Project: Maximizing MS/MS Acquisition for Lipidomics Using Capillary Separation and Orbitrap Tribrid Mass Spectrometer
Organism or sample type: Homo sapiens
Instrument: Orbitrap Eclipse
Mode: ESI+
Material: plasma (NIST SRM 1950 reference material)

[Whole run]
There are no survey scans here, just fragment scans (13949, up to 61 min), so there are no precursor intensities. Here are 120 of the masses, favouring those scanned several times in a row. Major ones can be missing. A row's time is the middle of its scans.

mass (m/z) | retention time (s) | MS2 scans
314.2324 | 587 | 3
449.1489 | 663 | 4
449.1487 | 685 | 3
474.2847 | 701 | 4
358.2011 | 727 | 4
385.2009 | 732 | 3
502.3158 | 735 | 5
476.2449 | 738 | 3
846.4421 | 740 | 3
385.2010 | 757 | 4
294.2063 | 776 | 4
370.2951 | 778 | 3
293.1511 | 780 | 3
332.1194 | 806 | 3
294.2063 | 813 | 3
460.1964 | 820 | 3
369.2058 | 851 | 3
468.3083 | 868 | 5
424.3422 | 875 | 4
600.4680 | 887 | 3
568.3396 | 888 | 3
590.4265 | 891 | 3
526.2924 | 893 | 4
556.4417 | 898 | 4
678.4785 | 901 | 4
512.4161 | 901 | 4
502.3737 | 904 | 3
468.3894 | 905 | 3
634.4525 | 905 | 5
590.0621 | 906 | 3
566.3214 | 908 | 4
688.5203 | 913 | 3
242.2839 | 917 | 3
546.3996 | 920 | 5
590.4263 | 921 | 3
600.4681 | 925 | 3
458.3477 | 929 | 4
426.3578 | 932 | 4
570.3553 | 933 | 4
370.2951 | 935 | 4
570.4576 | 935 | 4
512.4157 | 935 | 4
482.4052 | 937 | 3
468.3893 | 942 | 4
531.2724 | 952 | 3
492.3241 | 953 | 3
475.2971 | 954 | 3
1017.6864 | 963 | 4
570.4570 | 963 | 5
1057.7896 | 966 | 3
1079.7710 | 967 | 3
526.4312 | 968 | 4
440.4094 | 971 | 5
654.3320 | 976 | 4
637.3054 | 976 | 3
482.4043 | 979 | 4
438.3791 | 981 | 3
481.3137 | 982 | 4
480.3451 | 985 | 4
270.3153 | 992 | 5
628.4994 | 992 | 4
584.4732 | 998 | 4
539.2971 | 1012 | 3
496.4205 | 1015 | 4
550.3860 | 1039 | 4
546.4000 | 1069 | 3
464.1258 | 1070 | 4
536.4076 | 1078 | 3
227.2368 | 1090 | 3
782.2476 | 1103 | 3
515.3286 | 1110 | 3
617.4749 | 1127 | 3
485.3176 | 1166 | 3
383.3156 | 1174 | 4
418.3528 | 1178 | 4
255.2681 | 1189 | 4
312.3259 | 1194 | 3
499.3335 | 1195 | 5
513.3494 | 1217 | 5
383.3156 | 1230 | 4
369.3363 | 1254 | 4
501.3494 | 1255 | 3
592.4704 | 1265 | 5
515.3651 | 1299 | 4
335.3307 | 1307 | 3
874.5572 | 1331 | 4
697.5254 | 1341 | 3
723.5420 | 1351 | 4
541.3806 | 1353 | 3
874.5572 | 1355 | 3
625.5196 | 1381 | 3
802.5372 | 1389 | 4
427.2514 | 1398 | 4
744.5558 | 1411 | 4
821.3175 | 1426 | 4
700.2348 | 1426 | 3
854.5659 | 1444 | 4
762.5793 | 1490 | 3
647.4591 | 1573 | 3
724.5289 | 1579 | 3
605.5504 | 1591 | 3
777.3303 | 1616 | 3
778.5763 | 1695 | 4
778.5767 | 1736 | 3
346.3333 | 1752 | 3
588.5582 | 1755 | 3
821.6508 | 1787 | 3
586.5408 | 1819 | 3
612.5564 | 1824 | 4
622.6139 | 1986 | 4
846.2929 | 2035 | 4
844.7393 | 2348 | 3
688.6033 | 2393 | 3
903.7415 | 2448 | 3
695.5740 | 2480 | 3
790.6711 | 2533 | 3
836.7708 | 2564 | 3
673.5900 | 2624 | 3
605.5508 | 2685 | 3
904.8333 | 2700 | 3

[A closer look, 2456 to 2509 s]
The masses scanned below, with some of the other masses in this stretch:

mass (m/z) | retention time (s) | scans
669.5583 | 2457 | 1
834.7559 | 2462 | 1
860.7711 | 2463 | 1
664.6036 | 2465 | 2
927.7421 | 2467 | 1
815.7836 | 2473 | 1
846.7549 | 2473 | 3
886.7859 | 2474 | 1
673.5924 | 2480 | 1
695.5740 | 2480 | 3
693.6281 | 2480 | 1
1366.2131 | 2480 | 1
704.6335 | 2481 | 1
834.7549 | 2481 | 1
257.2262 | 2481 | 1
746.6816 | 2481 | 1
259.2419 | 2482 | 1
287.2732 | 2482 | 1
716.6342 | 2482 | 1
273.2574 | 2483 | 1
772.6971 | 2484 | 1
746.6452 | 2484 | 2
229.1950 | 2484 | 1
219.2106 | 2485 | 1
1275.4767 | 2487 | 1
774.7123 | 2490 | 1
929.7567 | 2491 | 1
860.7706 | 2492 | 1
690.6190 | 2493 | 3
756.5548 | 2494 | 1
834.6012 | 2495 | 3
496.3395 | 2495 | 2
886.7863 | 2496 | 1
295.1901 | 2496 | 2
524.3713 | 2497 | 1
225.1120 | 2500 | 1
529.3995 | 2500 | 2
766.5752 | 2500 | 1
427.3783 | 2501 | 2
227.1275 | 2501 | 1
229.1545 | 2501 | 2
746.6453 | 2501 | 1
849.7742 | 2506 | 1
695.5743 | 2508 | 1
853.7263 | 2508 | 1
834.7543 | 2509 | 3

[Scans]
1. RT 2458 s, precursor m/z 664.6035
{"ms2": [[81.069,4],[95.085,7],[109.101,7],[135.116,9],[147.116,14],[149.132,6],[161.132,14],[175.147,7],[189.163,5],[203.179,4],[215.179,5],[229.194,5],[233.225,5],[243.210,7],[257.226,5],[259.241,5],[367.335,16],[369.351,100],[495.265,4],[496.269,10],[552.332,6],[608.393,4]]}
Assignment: Fragment formulas: 369.351 C27H45+, 367.335 C27H43+, 161.132 C12H17+, 147.116 C11H15+. Lipid: CE 18:3 (C45H74O2, [M+NH4]+). The chain is known only by its carbons and double bonds.

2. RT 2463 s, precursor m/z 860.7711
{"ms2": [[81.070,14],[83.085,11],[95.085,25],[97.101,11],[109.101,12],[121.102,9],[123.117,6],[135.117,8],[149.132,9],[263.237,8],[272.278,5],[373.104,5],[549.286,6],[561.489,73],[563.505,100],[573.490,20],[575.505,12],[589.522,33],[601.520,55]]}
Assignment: Fragment formulas: 109.101 C8H13+, 97.101 C7H13+, 95.085 C7H11+, 81.070 C6H9+. [M+NH4]+ of TG 51:3, C54H98O6 (rule-based lipid annotation). Only the total of carbons and double bonds is known.

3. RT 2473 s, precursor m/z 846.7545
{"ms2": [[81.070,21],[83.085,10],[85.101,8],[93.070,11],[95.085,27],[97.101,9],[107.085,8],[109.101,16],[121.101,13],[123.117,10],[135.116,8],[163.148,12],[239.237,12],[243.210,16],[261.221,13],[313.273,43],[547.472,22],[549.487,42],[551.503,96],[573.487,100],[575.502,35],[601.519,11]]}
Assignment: Peaks explained: 573.487 C37H65O4+, 551.503 C35H67O4+, 313.273 C19H37O3+. [M+NH4]+ of TG 50:3, C53H96O6 (rule-based lipid annotation). Sum composition; the individual chains are not resolved.

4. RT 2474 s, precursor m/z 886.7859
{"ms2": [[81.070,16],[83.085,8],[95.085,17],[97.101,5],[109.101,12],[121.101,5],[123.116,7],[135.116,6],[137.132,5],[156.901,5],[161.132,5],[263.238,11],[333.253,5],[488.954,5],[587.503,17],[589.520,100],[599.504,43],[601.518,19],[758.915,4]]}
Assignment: Fragment formulas: 601.518 C39H69O4+, 599.504 C39H67O4+, 587.503 C38H67O4+. Lipid: TG 53:4 (C56H100O6, [M+NH4]+).

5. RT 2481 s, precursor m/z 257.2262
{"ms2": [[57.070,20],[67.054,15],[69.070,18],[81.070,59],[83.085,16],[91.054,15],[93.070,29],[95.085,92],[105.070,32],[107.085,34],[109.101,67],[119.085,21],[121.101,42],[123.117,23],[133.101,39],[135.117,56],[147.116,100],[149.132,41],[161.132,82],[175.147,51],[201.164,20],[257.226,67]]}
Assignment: Peaks explained: 147.116 C11H15+, 95.085 C7H11+. Ion formula C19H29+; adduct and structure open. Class: Steroids and steroid derivatives.

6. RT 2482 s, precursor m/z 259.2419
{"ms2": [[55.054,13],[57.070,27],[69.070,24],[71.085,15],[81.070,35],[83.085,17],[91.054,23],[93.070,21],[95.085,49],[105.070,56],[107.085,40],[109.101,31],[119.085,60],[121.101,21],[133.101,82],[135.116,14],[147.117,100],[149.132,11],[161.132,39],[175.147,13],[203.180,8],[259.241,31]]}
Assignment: Peaks explained: 147.117 C11H15+, 133.101 C10H13+. Ion formula C19H31+; adduct and structure open.

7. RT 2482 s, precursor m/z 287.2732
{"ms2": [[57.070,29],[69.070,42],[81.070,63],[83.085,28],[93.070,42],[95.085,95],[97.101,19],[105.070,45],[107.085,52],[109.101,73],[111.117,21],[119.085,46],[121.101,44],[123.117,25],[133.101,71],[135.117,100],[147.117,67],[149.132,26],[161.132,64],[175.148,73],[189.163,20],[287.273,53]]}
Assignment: Assigned ions: 175.148 C13H19+, 147.117 C11H15+, 135.117 C10H15+, 133.101 C10H13+, 109.101 C8H13+, 95.085 C7H11+. Ion formula C21H35+; adduct and structure open.

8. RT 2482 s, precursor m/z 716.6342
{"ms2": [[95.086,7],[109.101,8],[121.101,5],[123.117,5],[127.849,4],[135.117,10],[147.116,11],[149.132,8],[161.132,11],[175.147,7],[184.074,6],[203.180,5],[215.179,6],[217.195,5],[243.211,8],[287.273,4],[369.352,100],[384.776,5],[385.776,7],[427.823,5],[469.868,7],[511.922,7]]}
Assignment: Peaks explained: 369.352 C27H45+, 147.116 C11H15+. cholesteryl ester; CE 22:5; C49H78O2; [M+NH4]+.

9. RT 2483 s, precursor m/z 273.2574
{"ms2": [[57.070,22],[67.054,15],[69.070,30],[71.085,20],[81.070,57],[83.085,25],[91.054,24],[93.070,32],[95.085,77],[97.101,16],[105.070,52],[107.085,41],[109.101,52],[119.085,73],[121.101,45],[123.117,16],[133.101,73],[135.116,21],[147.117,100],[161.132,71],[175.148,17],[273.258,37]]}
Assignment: Assigned ions: 147.117 C11H15+, 95.085 C7H11+. Ion formula C20H33+; adduct and structure open.

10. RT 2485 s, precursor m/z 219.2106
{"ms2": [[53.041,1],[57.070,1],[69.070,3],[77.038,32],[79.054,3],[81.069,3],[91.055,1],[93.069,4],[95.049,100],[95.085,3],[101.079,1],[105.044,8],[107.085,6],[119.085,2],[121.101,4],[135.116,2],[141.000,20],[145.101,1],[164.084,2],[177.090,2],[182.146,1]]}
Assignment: Best ion formula, uncertain: C16H27+. This spectrum alone may not be enough to confirm it. Some main peaks are unassigned, so the spectrum may be mixed.

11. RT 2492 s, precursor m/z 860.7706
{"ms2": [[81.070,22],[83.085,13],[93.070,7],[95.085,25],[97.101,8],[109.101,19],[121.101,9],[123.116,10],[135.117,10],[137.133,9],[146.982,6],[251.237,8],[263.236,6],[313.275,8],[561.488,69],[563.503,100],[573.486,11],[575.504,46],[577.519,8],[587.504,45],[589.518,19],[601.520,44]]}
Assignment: Peaks explained: 587.504 C38H67O4+, 575.504 C37H67O4+, 563.503 C36H67O4+, 95.085 C7H11+. Level 3: TG 51:3 | C54H98O6 | [M+NH4]+. Only the total of carbons and double bonds is known.

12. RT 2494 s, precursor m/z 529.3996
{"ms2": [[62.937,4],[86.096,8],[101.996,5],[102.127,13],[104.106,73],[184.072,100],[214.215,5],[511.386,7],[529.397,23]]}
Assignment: Assigned ions: 511.386 C32H51N2O3+, 214.215 C13H28NO+, 104.106 C5H14NO+, 102.127 C6H16N+, 86.096 C5H12N+. Level 4: C32H53N2O4+.

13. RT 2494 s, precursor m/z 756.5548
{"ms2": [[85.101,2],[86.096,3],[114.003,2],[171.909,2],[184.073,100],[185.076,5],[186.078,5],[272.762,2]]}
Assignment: Fragments are those of a phosphatidylcholine. Mass fits PC 34:3, C42H78NO8P, as [M+H]+. Only the total of carbons and double bonds is known.

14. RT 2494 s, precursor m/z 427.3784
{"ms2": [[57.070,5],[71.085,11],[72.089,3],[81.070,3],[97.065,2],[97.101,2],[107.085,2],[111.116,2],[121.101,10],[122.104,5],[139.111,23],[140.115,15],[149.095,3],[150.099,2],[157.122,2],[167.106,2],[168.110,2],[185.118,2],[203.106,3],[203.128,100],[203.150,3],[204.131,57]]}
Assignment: C26H51O4+; most likely C26H50O4 as [M+H]+. No structure assigned. Class: Fatty Acyls.

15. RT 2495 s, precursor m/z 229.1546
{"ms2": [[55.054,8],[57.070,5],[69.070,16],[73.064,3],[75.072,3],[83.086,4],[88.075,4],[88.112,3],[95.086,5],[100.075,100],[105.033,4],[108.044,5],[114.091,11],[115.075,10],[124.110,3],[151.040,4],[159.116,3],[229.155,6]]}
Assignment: Best ion formula, uncertain: C11H21N2O3+.

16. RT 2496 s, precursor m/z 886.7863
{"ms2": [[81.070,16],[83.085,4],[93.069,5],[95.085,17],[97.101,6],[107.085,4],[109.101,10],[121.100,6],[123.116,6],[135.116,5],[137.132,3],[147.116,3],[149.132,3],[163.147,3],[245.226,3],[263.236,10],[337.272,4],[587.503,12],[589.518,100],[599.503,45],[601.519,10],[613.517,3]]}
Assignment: Peaks explained: 599.503 C39H67O4+, 589.518 C38H69O4+, 95.085 C7H11+, 81.070 C6H9+. Lipid: TG 53:4 (C56H100O6, [M+NH4]+).

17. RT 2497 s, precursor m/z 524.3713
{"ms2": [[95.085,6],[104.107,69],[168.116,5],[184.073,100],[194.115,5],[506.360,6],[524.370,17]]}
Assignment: Level 3: LPC 18:0 | C26H54NO7P | [M+H]+.

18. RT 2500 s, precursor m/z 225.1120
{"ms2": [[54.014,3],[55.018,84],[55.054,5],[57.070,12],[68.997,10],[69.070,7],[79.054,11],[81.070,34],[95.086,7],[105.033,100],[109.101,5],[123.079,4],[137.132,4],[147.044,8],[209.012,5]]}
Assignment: Assigned ions: 105.033 C7H5O+, 81.070 C6H9+, 55.018 C3H3O+. Ion formula C12H17O4+; adduct and structure open.

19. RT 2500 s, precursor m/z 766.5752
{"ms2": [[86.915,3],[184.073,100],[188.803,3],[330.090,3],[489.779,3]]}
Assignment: Lipid: PC O-36:5 (C44H80NO7P, [M+H]+).

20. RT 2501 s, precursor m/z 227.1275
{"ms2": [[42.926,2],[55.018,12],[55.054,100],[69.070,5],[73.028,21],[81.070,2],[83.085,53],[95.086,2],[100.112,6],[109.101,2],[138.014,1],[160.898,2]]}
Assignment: Assigned ions: 83.085 C6H11+, 73.028 C3H5O2+, 55.054 C4H7+, 55.018 C3H3O+. C12H19O4+; most likely C12H18O4 as [M+H]+. No structure assigned.
Structure candidates for C12H18O4 [M+H]+, most likely first:
  1,6-Bis(acryloyloxy)hexane, C=CC(=O)OCCCCCCOC(=O)C=C: 49%
  (3-methyl-5-prop-2-enoyloxypentyl) prop-2-enoate, C=CC(=O)OCCC(C)CCOC(=O)C=C: 7%
  2-prop-2-enoyloxyhexyl prop-2-enoate, C=CC(=O)OCC(CCCC)OC(=O)C=C: 4%
  5-prop-2-enoyloxyhexyl prop-2-enoate, C=CC(=O)OCCCCC(C)OC(=O)C=C: 4%
  something else: 36%

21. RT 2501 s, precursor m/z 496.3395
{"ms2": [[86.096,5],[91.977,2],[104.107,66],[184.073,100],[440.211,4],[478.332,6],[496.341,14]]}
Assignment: Assigned product ions: 184.073 C5H15NO4P+, 104.107 C5H14NO+, 86.096 C5H12N+. Level 3: LPC 16:0 | C24H50NO7P | [M+H]+. The spectrum gives chain length, not branching or attachment site.

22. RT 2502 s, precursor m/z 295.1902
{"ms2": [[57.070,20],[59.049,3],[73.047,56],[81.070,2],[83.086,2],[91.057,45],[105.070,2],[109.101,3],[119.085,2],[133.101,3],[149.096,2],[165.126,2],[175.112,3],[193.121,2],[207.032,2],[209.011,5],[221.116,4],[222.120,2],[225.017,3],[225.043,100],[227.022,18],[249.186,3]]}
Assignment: Likely siloxane background ion.

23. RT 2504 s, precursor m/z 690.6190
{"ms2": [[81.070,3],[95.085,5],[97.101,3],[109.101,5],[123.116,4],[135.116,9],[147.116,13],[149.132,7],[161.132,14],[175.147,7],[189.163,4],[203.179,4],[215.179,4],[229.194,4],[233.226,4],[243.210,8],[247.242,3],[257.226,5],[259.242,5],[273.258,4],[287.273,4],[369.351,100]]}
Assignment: cholesteryl ester; CE 20:4; C47H76O2; [M+NH4]+. Double-bond position and branching are not determined.

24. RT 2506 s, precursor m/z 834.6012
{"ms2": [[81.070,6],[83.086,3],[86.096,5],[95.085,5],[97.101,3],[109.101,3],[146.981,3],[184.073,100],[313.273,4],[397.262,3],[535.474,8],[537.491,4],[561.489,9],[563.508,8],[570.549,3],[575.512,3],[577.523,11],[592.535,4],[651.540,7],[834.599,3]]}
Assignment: Fragment formulas: 184.073 C5H15NO4P+, 81.070 C6H9+. C48H85NO8P+; most likely C48H84NO8P as [M+H]+. No structure assigned. Class: Glycerophospholipids.

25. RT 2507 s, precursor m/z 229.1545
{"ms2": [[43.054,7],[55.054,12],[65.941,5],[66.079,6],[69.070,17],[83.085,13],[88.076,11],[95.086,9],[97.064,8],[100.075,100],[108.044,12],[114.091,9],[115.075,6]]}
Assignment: Fragment formulas: 100.075 C5H10NO+, 69.070 C5H9+. Best ion formula, uncertain: C11H21N2O3+.

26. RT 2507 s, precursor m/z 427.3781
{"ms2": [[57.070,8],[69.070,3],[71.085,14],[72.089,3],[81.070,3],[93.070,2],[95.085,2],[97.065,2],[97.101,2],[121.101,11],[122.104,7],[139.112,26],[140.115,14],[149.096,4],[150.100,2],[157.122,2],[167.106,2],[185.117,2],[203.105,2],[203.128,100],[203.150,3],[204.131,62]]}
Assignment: Assigned product ions: 203.128 C10H19O4+, 139.112 C9H15O+, 71.085 C5H11+. C26H51O4+; most likely C26H50O4 as [M+H]+. No structure assigned. Class: Fatty Acyls.

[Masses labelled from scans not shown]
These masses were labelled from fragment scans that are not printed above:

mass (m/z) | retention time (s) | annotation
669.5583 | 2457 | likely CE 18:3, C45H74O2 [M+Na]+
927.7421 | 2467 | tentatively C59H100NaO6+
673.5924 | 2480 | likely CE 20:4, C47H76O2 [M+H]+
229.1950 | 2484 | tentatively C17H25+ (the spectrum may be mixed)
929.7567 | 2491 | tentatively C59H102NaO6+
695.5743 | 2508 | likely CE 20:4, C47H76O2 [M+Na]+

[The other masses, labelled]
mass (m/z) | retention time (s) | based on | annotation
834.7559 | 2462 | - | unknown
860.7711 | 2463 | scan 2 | TG 51:3, C54H98O6 [M+NH4]+
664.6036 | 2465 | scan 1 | CE 18:3, C45H74O2 [M+NH4]+
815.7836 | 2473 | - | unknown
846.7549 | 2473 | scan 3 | TG 50:3, C53H96O6 [M+NH4]+
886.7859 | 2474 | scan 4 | TG 53:4, C56H100O6 [M+NH4]+
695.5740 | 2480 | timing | probably [M+Na]+ of the molecule that gives 673.5924 (likely CE 20:4)
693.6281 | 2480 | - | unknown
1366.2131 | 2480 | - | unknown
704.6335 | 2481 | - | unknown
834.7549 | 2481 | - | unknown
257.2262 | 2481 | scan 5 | C19H29+
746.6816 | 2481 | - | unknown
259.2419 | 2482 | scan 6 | C19H31+
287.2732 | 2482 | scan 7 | C21H35+
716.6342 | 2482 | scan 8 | CE 22:5, C49H78O2 [M+NH4]+
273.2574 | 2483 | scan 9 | C20H33+
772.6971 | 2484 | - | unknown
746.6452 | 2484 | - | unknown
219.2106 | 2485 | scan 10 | tentatively C16H27+ (the spectrum may be mixed)
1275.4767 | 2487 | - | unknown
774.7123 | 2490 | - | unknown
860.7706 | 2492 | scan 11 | TG 51:3, C54H98O6 [M+NH4]+
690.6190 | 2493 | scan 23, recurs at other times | CE 20:4, C47H76O2 [M+NH4]+ (perhaps background, or a peak's tail)
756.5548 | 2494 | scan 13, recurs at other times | PC 34:3, C42H78NO8P [M+H]+ (perhaps background, or a peak's tail)
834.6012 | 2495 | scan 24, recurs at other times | probably C48H84NO8P [M+H]+ (perhaps background, or a peak's tail)
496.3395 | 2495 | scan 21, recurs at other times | LPC 16:0, C24H50NO7P [M+H]+ (perhaps background, or a peak's tail)
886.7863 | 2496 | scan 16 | TG 53:4, C56H100O6 [M+NH4]+
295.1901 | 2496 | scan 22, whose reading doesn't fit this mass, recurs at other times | unknown (perhaps background, or a peak's tail)
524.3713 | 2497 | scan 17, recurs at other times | LPC 18:0, C26H54NO7P [M+H]+ (perhaps background, or a peak's tail)
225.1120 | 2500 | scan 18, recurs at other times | C12H17O4+ (perhaps background, or a peak's tail)
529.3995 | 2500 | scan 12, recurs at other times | C32H53N2O4+ (perhaps background, or a peak's tail)
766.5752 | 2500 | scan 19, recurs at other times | PC O-36:5, C44H80NO7P [M+H]+ (perhaps background, or a peak's tail)
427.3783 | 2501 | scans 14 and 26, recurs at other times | probably C26H50O4 [M+H]+ (perhaps background, or a peak's tail)
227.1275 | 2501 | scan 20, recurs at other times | probably C12H18O4 [M+H]+ (perhaps background, or a peak's tail)
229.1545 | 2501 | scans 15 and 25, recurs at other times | tentatively C11H21N2O3+ (perhaps background, or a peak's tail)
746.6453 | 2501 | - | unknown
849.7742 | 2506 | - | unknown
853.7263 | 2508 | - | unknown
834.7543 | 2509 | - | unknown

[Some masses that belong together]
- At 2480 s, 2 masses probably come from one molecule, likely CE 20:4 (C47H76O2): 673.5924 [M+H]+ and 695.5740 [M+Na]+.